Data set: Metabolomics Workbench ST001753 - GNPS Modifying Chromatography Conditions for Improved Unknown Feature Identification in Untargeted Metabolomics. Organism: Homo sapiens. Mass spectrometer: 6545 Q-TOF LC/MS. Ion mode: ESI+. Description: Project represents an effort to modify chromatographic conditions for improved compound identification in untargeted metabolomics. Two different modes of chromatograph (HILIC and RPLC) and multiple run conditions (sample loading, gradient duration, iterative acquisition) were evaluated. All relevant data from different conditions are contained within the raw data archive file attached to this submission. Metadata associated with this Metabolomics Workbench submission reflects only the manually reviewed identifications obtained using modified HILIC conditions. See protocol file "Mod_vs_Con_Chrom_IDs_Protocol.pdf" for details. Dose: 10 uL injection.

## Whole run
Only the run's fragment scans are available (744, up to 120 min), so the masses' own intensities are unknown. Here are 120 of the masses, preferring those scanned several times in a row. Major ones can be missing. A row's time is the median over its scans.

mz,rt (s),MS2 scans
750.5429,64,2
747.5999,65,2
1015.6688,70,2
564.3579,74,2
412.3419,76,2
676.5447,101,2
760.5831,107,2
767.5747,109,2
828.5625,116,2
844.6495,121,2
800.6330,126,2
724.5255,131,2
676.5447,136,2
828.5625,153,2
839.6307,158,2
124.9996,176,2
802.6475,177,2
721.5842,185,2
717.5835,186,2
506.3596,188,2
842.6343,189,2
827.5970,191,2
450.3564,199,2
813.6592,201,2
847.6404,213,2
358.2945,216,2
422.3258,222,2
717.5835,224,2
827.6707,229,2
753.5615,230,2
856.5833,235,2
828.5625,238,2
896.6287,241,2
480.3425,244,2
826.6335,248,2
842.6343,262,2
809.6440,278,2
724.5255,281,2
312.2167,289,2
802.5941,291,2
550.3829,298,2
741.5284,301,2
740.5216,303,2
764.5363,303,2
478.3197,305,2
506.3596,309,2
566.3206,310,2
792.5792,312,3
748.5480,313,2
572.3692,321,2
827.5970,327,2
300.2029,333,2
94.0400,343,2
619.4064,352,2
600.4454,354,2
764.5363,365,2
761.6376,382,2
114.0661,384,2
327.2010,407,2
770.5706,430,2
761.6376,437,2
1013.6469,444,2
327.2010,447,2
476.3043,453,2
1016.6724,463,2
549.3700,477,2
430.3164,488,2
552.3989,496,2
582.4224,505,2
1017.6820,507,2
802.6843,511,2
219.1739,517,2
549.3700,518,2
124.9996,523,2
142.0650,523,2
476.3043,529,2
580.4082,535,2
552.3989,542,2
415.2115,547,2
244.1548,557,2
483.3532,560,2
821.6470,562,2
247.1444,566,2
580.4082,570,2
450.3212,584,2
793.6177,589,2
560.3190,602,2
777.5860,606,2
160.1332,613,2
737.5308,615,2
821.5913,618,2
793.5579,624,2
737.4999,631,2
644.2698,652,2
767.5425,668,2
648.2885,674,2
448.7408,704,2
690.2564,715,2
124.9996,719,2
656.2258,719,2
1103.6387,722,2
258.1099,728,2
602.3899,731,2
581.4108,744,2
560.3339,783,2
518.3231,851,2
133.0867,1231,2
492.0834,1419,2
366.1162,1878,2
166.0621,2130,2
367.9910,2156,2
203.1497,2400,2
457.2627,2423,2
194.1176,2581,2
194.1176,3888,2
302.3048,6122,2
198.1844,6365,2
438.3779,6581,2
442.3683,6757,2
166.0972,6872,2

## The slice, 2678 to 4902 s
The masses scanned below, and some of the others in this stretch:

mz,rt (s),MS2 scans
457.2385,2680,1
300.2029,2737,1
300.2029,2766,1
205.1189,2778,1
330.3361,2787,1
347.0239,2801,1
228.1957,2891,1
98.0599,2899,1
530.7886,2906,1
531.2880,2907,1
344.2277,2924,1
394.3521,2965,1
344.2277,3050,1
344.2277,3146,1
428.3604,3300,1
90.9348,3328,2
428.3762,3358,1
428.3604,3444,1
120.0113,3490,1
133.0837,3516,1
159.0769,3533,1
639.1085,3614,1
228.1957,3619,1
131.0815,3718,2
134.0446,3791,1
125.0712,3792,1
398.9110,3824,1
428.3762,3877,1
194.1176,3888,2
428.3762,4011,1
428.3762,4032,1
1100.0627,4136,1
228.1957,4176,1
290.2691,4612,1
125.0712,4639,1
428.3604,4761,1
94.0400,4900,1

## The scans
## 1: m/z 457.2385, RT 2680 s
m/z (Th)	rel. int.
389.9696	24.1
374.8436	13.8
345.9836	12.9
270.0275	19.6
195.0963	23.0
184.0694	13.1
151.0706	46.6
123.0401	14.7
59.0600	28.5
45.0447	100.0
Fragments with one fitting formula: 59.0600 C2H7N2+. Ranked ion formulas (unconfirmed): C18H37N2O11+ 0.11. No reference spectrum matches.

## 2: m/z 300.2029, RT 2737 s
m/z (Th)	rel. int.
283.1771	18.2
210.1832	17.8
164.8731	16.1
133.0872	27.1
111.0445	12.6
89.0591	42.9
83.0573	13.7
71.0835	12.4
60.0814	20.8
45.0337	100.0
Composition C12H30NO7+; not identified further.
Assigned peaks: 45.0337 C2H5O+; 89.0591 C4H9O2+; 111.0445 C6H7O2+

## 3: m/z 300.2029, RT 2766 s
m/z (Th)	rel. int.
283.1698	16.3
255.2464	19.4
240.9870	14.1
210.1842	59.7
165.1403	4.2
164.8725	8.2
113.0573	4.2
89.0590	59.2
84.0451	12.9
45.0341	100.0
Best ion formula, uncertain: C12H30NO7+. Another ion of the same compound would help confirm this.
Assigned peaks: 45.0341 C2H5O+; 89.0590 C4H9O2+

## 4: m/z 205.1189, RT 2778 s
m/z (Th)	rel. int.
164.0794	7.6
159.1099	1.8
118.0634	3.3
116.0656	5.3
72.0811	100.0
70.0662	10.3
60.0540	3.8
Ion C8H17N2O4+, likely [M+H]+ of C8H16N2O4; structure open. Likely class: Carboxylic acids and derivatives.
Assigned peaks: 70.0662 C4H8N+; 72.0811 C4H10N+

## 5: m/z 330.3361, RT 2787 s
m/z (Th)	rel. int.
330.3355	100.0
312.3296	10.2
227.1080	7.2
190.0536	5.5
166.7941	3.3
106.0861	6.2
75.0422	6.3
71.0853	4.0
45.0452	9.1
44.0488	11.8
Composition C20H44NO2+; not identified further.

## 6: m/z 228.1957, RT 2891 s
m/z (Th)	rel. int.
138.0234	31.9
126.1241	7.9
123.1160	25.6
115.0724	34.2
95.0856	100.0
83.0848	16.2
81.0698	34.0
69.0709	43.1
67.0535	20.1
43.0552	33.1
Composition C13H26NO2+; not identified further.
Assigned peaks: 43.0552 C3H7+; 67.0535 C5H7+; 69.0709 C5H9+; 81.0698 C6H9+; 83.0848 C6H11+; 95.0856 C7H11+; 123.1160 C9H15+

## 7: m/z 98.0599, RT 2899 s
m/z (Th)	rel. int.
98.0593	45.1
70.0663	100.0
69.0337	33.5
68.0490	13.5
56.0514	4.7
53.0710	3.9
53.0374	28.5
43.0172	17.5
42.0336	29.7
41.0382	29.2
Composition C5H8NO+; not identified further.
Assigned peaks: 41.0382 C3H5+ (loss of C2H3NO); 42.0336 C2H4N+ (loss of C3H4O); 43.0172 C2H3O+ (loss of C3H5N); 53.0374 C4H5+ (loss of CH3NO); 68.0490 C4H6N+ (loss of CH2O); 69.0337 C4H5O+ (loss of CH3N); 70.0663 C4H8N+ (loss of CO); 98.0593 C5H8NO+ (precursor)

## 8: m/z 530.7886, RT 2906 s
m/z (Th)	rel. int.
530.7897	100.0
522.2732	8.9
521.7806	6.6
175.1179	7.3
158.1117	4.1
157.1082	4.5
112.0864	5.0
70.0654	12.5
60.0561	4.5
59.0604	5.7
Fragments with one fitting formula: 70.0654 C4H8N+, 59.0604 C2H7N2+. Possible markers: 70.0654 (proline immonium). No confident formula. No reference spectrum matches.

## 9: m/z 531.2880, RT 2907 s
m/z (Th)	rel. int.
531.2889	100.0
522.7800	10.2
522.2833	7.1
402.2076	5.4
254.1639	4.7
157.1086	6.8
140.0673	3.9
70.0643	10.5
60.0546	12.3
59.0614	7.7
Fragments with one fitting formula: 70.0643 C4H8N+, 59.0614 C2H7N2+. Possible markers: 70.0643 (proline immonium). No confident formula. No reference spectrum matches.

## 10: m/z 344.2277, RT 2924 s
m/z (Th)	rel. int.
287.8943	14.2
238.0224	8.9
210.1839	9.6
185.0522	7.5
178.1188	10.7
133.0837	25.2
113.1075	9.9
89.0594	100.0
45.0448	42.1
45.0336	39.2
Fragments with one fitting formula: 113.1075 C6H13N2+, 89.0594 C4H9O2+, 45.0336 C2H5O+. Possible markers: 89.0594 (polyethylene glycol unit). No confident formula. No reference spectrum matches.

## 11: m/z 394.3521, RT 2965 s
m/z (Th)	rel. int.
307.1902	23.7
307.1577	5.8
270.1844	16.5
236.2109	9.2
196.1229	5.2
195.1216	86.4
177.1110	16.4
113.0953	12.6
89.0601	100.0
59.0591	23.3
Ion C21H48NO5+, likely [M+NH4]+ of C21H44O5; structure open. Likely class: Organooxygen compounds.
Assigned peaks: 113.0953 C7H13O+; 195.1216 C8H19O5+
Ranked candidates for C21H44O5 [M+NH4]+: 2-[2-[2-(2-tridecoxyethoxy)ethoxy]ethoxy]ethanol, CCCCCCCCCCCCCOCCOCCOCCOCCO 8%; 2-[2-[2-(2-tridecan-7-yloxyethoxy)ethoxy]ethoxy]ethanol, CCCCCCC(CCCCCC)OCCOCCOCCOCCO 6%; CCCCCCCCCCCC(C)OCCOCCOCCOCCO (in silico) 4%; not listed 82%

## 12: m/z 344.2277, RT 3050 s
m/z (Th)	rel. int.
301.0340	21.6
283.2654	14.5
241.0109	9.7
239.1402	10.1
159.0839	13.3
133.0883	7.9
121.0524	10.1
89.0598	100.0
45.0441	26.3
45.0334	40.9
Likely heptaethylene glycol, OCCOCCOCCOCCOCCOCCOCCO (C14H30O8, [M+NH4]+).
Assigned peaks: 45.0334 C2H5O+; 89.0598 C4H9O2+ (*CCOCCO)
Ranked candidates for C14H30O8 [M+NH4]+: heptaethylene glycol, OCCOCCOCCOCCOCCOCCOCCO 71%; not listed 29%

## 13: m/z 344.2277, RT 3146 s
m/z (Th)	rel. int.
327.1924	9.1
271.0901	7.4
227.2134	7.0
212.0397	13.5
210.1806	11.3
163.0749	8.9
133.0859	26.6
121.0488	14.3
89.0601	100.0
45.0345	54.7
Likely heptaethylene glycol, OCCOCCOCCOCCOCCOCCOCCO or a close isomer (C14H30O8, [M+NH4]+). Likely class: Organooxygen compounds.
Assigned peaks: 45.0345 C2H5O+; 89.0601 C4H9O2+; 121.0488 C4H9O4+; 133.0859 C6H13O3+; 163.0749 C10H11O2+
Ranked candidates for C14H30O8 [M+NH4]+: heptaethylene glycol, OCCOCCOCCOCCOCCOCCOCCO 43%; not listed 57%

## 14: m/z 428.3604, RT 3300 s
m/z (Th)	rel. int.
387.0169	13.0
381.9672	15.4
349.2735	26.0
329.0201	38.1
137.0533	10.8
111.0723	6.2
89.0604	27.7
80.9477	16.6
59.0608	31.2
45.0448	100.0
Fragments with one fitting formula: 89.0604 C4H9O2+, 59.0608 C2H7N2+. Possible markers: 89.0604 (polyethylene glycol unit). No confident formula. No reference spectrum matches.

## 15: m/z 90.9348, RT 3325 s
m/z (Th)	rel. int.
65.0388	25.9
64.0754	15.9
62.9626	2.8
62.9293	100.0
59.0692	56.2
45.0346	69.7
No confident formula. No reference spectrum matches.

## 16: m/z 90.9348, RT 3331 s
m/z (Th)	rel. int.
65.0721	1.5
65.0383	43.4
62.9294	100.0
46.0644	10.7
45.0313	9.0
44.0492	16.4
No confident formula. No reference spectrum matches.

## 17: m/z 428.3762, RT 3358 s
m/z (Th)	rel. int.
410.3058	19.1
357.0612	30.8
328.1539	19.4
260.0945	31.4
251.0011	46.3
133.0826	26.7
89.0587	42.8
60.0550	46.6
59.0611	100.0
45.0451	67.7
Fragments with one fitting formula: 89.0587 C4H9O2+, 59.0611 C2H7N2+. Possible markers: 89.0587 (polyethylene glycol unit). No confident formula. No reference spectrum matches.

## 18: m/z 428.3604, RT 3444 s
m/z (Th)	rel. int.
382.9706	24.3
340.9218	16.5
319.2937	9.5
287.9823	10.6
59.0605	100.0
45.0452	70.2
Fragments with one fitting formula: 59.0605 C2H7N2+. Ranked ion formulas (unconfirmed): C22H46N5O3+ 0.14. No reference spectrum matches.

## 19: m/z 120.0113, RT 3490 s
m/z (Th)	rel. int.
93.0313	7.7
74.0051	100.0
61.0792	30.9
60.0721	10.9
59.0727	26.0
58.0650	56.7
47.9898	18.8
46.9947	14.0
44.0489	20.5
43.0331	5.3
Ion C3H6NO2S+, likely [M+H]+ of C3H5NO2S; structure open.
Assigned peaks: 44.0489 C2H6N+ (loss of CO2S); 46.9947 CH3S+ (loss of C2H3NO2); 74.0051 C2H4NS+ (loss of CH2O2)

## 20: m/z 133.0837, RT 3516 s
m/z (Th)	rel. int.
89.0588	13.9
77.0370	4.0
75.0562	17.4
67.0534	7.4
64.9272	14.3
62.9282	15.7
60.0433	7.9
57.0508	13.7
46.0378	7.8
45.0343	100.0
Fragments with one fitting formula: 89.0588 C4H9O2+, 75.0562 C2H7N2O+, 60.0433 C2H6NO+. No confident formula. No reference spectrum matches.

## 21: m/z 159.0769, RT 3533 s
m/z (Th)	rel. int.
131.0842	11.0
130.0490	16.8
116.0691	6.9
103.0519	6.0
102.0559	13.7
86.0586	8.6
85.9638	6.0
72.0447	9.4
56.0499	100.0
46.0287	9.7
Ion C6H11N2O3+, likely [M+H]+ of C6H10N2O3; structure open.
Assigned peaks: 46.0287 CH4NO+; 56.0499 C3H6N+; 72.0447 C3H6NO+ (loss of C3H5NO2); 102.0559 C4H8NO2+ (loss of C2H3NO); 130.0490 C5H8NO3+ (loss of CH3N)

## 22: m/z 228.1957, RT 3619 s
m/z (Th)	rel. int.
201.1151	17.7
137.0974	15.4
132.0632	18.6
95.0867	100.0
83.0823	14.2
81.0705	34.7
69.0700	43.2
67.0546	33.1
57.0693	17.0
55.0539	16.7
Best ion formula, uncertain: C13H26NO2+. This spectrum alone may not be enough to confirm it.

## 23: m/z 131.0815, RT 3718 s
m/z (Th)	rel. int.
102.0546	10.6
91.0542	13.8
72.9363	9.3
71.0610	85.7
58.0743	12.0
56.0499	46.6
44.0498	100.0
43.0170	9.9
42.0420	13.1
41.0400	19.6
Ion C5H11N2O2+, likely [M+H]+ of C5H10N2O2; structure open. Likely class: Carboxylic acids and derivatives.
Assigned peaks: 43.0170 C2H3O+ (loss of C3H8N2O); 44.0498 C2H6N+ (loss of C3H5NO2); 56.0499 C3H6N+ (loss of C2H5NO2); 71.0610 C3H7N2+ (loss of C2H4O2); 102.0546 C4H8NO2+ (loss of CH3N)
Ranked candidates for C5H10N2O2 [M+H]+: 2-imidazolidin-1-ylacetic acid, O=C(O)CN1CCNC1 25%; not listed 75%

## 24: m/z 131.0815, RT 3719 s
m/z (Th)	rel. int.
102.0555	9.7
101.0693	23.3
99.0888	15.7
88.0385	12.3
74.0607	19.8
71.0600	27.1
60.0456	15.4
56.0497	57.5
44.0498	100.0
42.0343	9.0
Ion C5H11N2O2+, likely [M+H]+ of C5H10N2O2; structure open. Likely class: Carboxylic acids and derivatives.
Assigned peaks: 42.0343 C2H4N+ (loss of C3H7NO2); 44.0498 C2H6N+ (loss of C3H5NO2); 56.0497 C3H6N+ (loss of C2H5NO2); 71.0600 C3H7N2+ (loss of C2H4O2); 74.0607 C3H8NO+ (loss of C2H3NO); 88.0385 C3H6NO2+ (loss of C2H5N); 102.0555 C4H8NO2+ (loss of CH3N)
Ranked candidates for C5H10N2O2 [M+H]+: 2-imidazolidin-1-ylacetic acid, O=C(O)CN1CCNC1 27%; not listed 73%

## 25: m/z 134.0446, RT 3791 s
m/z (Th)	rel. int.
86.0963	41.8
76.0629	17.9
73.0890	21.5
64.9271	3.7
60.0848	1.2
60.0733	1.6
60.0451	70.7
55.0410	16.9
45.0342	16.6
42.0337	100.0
Likely Iminodiacetic acid, O=C(O)CNCC(=O)O (C4H7NO4, [M+H]+). Likely class: Carboxylic acids and derivatives.
Assigned peaks: 42.0337 C2H4N+ (loss of C2H4O4); 45.0342 C2H5O+ (loss of C2H3NO3); 60.0451 C2H6NO+ (loss of C2H2O3)
Ranked candidates for C4H7NO4 [M+H]+: Iminodiacetic acid, O=C(O)CNCC(=O)O 71%; not listed 29%

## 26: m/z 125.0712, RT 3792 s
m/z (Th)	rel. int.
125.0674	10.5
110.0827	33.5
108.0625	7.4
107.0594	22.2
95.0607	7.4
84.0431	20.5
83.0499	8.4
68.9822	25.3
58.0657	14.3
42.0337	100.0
Ion C6H9N2O+, likely [M+H]+ of C6H8N2O; structure open.
Assigned peaks: 42.0337 C2H4N+ (loss of C4H5NO); 58.0657 C3H8N+ (loss of C3HNO); 83.0499 C5H7O+ (loss of CH2N2); 84.0431 C4H6NO+ (loss of C2H3N); 95.0607 C5H7N2+ (loss of CH2O); 107.0594 C6H7N2+ (loss of H2O)
Ranked candidates for C6H8N2O [M+H]+: 5-Methyl-2-pyrazinemethanol, Cc1cnc(CO)cn1 4%; 2,4-dimethyl-1H-pyrimidin-6-one, Cc1cc(=O)[nH]c(C)n1 4%; 1H-1,4-diazepin-2-ylmethanol, OCC1=CN=CC=CN1 3%; not listed 89%

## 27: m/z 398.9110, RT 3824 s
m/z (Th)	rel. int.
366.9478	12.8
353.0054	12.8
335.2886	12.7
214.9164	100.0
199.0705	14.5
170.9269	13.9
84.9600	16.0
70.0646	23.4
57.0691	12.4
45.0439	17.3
Fragments with one fitting formula: 70.0646 C4H8N+, 57.0691 C4H9+. Possible markers: 70.0646 (proline immonium). No confident formula. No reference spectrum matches.

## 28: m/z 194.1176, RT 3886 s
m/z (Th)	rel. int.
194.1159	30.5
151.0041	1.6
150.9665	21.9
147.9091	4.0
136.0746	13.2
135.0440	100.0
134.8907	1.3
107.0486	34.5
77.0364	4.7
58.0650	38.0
[M]+ of C11H16NO2; best candidate, uncertain: (4-carboxyphenyl)methyl-trimethylazanium, C[N+](C)(C)Cc1ccc(C(=O)O)cc1.
Assigned peaks: 58.0650 C3H8N+; 107.0486 C7H7O+ (loss of C4H9NO); 135.0440 C8H7O2+ (loss of C3H9N); 136.0746 C8H10NO+ (loss of C3H6O); 194.1159 C11H16NO2+ (precursor)
Ranked candidates for C11H16NO2 [M]+: (4-carboxyphenyl)methyl-trimethylazanium, C[N+](C)(C)Cc1ccc(C(=O)O)cc1 55%; (3-carboxyphenyl)methyl-trimethylazanium, C[N+](C)(C)Cc1cccc(C(=O)O)c1 6%; not listed 39%

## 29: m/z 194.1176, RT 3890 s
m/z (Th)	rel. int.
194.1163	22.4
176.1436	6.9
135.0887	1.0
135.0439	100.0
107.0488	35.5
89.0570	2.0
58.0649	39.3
[M]+ of C11H16NO2; best candidate, uncertain: (4-carboxyphenyl)methyl-trimethylazanium, C[N+](C)(C)Cc1ccc(C(=O)O)cc1.
Assigned peaks: 58.0649 C3H8N+; 107.0488 C7H7O+ (loss of C4H9NO); 135.0439 C8H7O2+ (loss of C3H9N); 194.1163 C11H16NO2+ (precursor)
Ranked candidates for C11H16NO2 [M]+: (4-carboxyphenyl)methyl-trimethylazanium, C[N+](C)(C)Cc1ccc(C(=O)O)cc1 57%; (3-carboxyphenyl)methyl-trimethylazanium, C[N+](C)(C)Cc1cccc(C(=O)O)c1 6%; not listed 37%

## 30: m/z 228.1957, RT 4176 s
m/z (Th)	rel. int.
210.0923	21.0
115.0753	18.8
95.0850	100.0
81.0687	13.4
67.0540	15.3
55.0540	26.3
Composition C13H26NO2+; not identified further.
Assigned peaks: 55.0540 C4H7+; 67.0540 C5H7+; 81.0687 C6H9+; 95.0850 C7H11+; 115.0753 C6H11O2+

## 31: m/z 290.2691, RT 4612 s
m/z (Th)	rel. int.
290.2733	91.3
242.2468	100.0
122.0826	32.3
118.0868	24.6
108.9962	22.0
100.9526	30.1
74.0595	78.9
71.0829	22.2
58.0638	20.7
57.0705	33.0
Ranked ion formulas (unconfirmed): C16H36NO3+ 0.60. If C16H36NO3+: peaks explained: 242.2468 C15H32NO+, 118.0868 C5H12NO2+, 74.0595 C3H8NO+, 57.0705 C4H9+. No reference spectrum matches.

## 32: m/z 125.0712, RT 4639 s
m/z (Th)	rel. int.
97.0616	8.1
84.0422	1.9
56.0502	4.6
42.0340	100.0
Ion C6H9N2O+, likely [M+H]+ of C6H8N2O; structure open.
Assigned peaks: 42.0340 C2H4N+ (loss of C4H5NO); 56.0502 C3H6N+ (loss of C3H3NO)

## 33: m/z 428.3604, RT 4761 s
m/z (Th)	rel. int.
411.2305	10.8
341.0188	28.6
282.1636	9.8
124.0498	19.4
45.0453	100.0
Fragments with one fitting formula: 124.0498 C5H6N3O+. Ranked ion formulas (unconfirmed): C22H46N5O3+ 0.10. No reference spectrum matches.

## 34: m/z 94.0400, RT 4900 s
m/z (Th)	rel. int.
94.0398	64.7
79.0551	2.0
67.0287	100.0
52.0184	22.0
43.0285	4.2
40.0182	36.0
Ion C4H4N3+, likely [M+H]+ of C4H3N3; structure open.
Assigned peaks: 40.0182 C2H2N+ (loss of C2H2N2); 52.0184 C3H2N+ (loss of CH2N2); 67.0287 C3H3N2+ (loss of HCN); 94.0398 C4H4N3+ (precursor)
Ranked candidates for C4H3N3 [M+H]+: 1H-imidazole-5-carbonitrile, N#Cc1cnc[nH]1 8%; 2-(aminomethylidene)propanedinitrile, N#CC(C#N)=CN 7%; not listed 85%

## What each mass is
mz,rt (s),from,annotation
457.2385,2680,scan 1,unassigned
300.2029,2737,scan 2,C12H30NO7+
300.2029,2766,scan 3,tentatively C12H30NO7+
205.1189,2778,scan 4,probably C8H16N2O4 [M+H]+
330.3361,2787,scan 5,probably C20H44NO2+
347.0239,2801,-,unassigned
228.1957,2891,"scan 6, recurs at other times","C13H26NO2+ (perhaps background, or a peak's tail)"
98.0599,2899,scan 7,C5H8NO+
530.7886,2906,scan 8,unassigned
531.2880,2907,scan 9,unassigned
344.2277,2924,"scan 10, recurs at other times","unassigned (perhaps background, or a peak's tail)"
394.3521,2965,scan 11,probably C21H44O5 [M+NH4]+
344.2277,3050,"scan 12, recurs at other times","likely heptaethylene glycol, C14H30O8 [M+NH4]+, usually a lab contaminant (perhaps background, or a peak's tail)"
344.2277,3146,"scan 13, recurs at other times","likely heptaethylene glycol or an isomer, C14H30O8 [M+NH4]+, usually a lab contaminant (perhaps background, or a peak's tail)"
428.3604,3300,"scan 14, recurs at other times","unassigned (perhaps background, or a peak's tail)"
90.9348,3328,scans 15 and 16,unassigned
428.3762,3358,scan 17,unassigned
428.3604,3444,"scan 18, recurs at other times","unassigned (perhaps background, or a peak's tail)"
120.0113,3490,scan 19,probably C3H5NO2S [M+H]+
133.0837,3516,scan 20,unassigned
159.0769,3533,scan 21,probably C6H10N2O3 [M+H]+
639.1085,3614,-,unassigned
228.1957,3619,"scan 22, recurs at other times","tentatively C13H26NO2+ (perhaps background, or a peak's tail)"
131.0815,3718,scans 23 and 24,probably C5H10N2O2 [M+H]+
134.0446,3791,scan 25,"likely Iminodiacetic acid, C4H7NO4 [M+H]+"
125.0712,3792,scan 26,probably C6H8N2O [M+H]+
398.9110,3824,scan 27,unassigned
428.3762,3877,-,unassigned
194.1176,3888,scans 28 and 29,"tentatively (4-carboxyphenyl)methyl-trimethylazanium, C11H16NO2 [M]+, usually a lab contaminant"
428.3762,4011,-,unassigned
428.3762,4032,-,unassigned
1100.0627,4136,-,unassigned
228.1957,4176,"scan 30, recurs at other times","C13H26NO2+ (perhaps background, or a peak's tail)"
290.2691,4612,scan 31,unassigned
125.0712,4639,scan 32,probably C6H8N2O [M+H]+
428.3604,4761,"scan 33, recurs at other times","unassigned (perhaps background, or a peak's tail)"
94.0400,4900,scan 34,probably C4H3N3 [M+H]+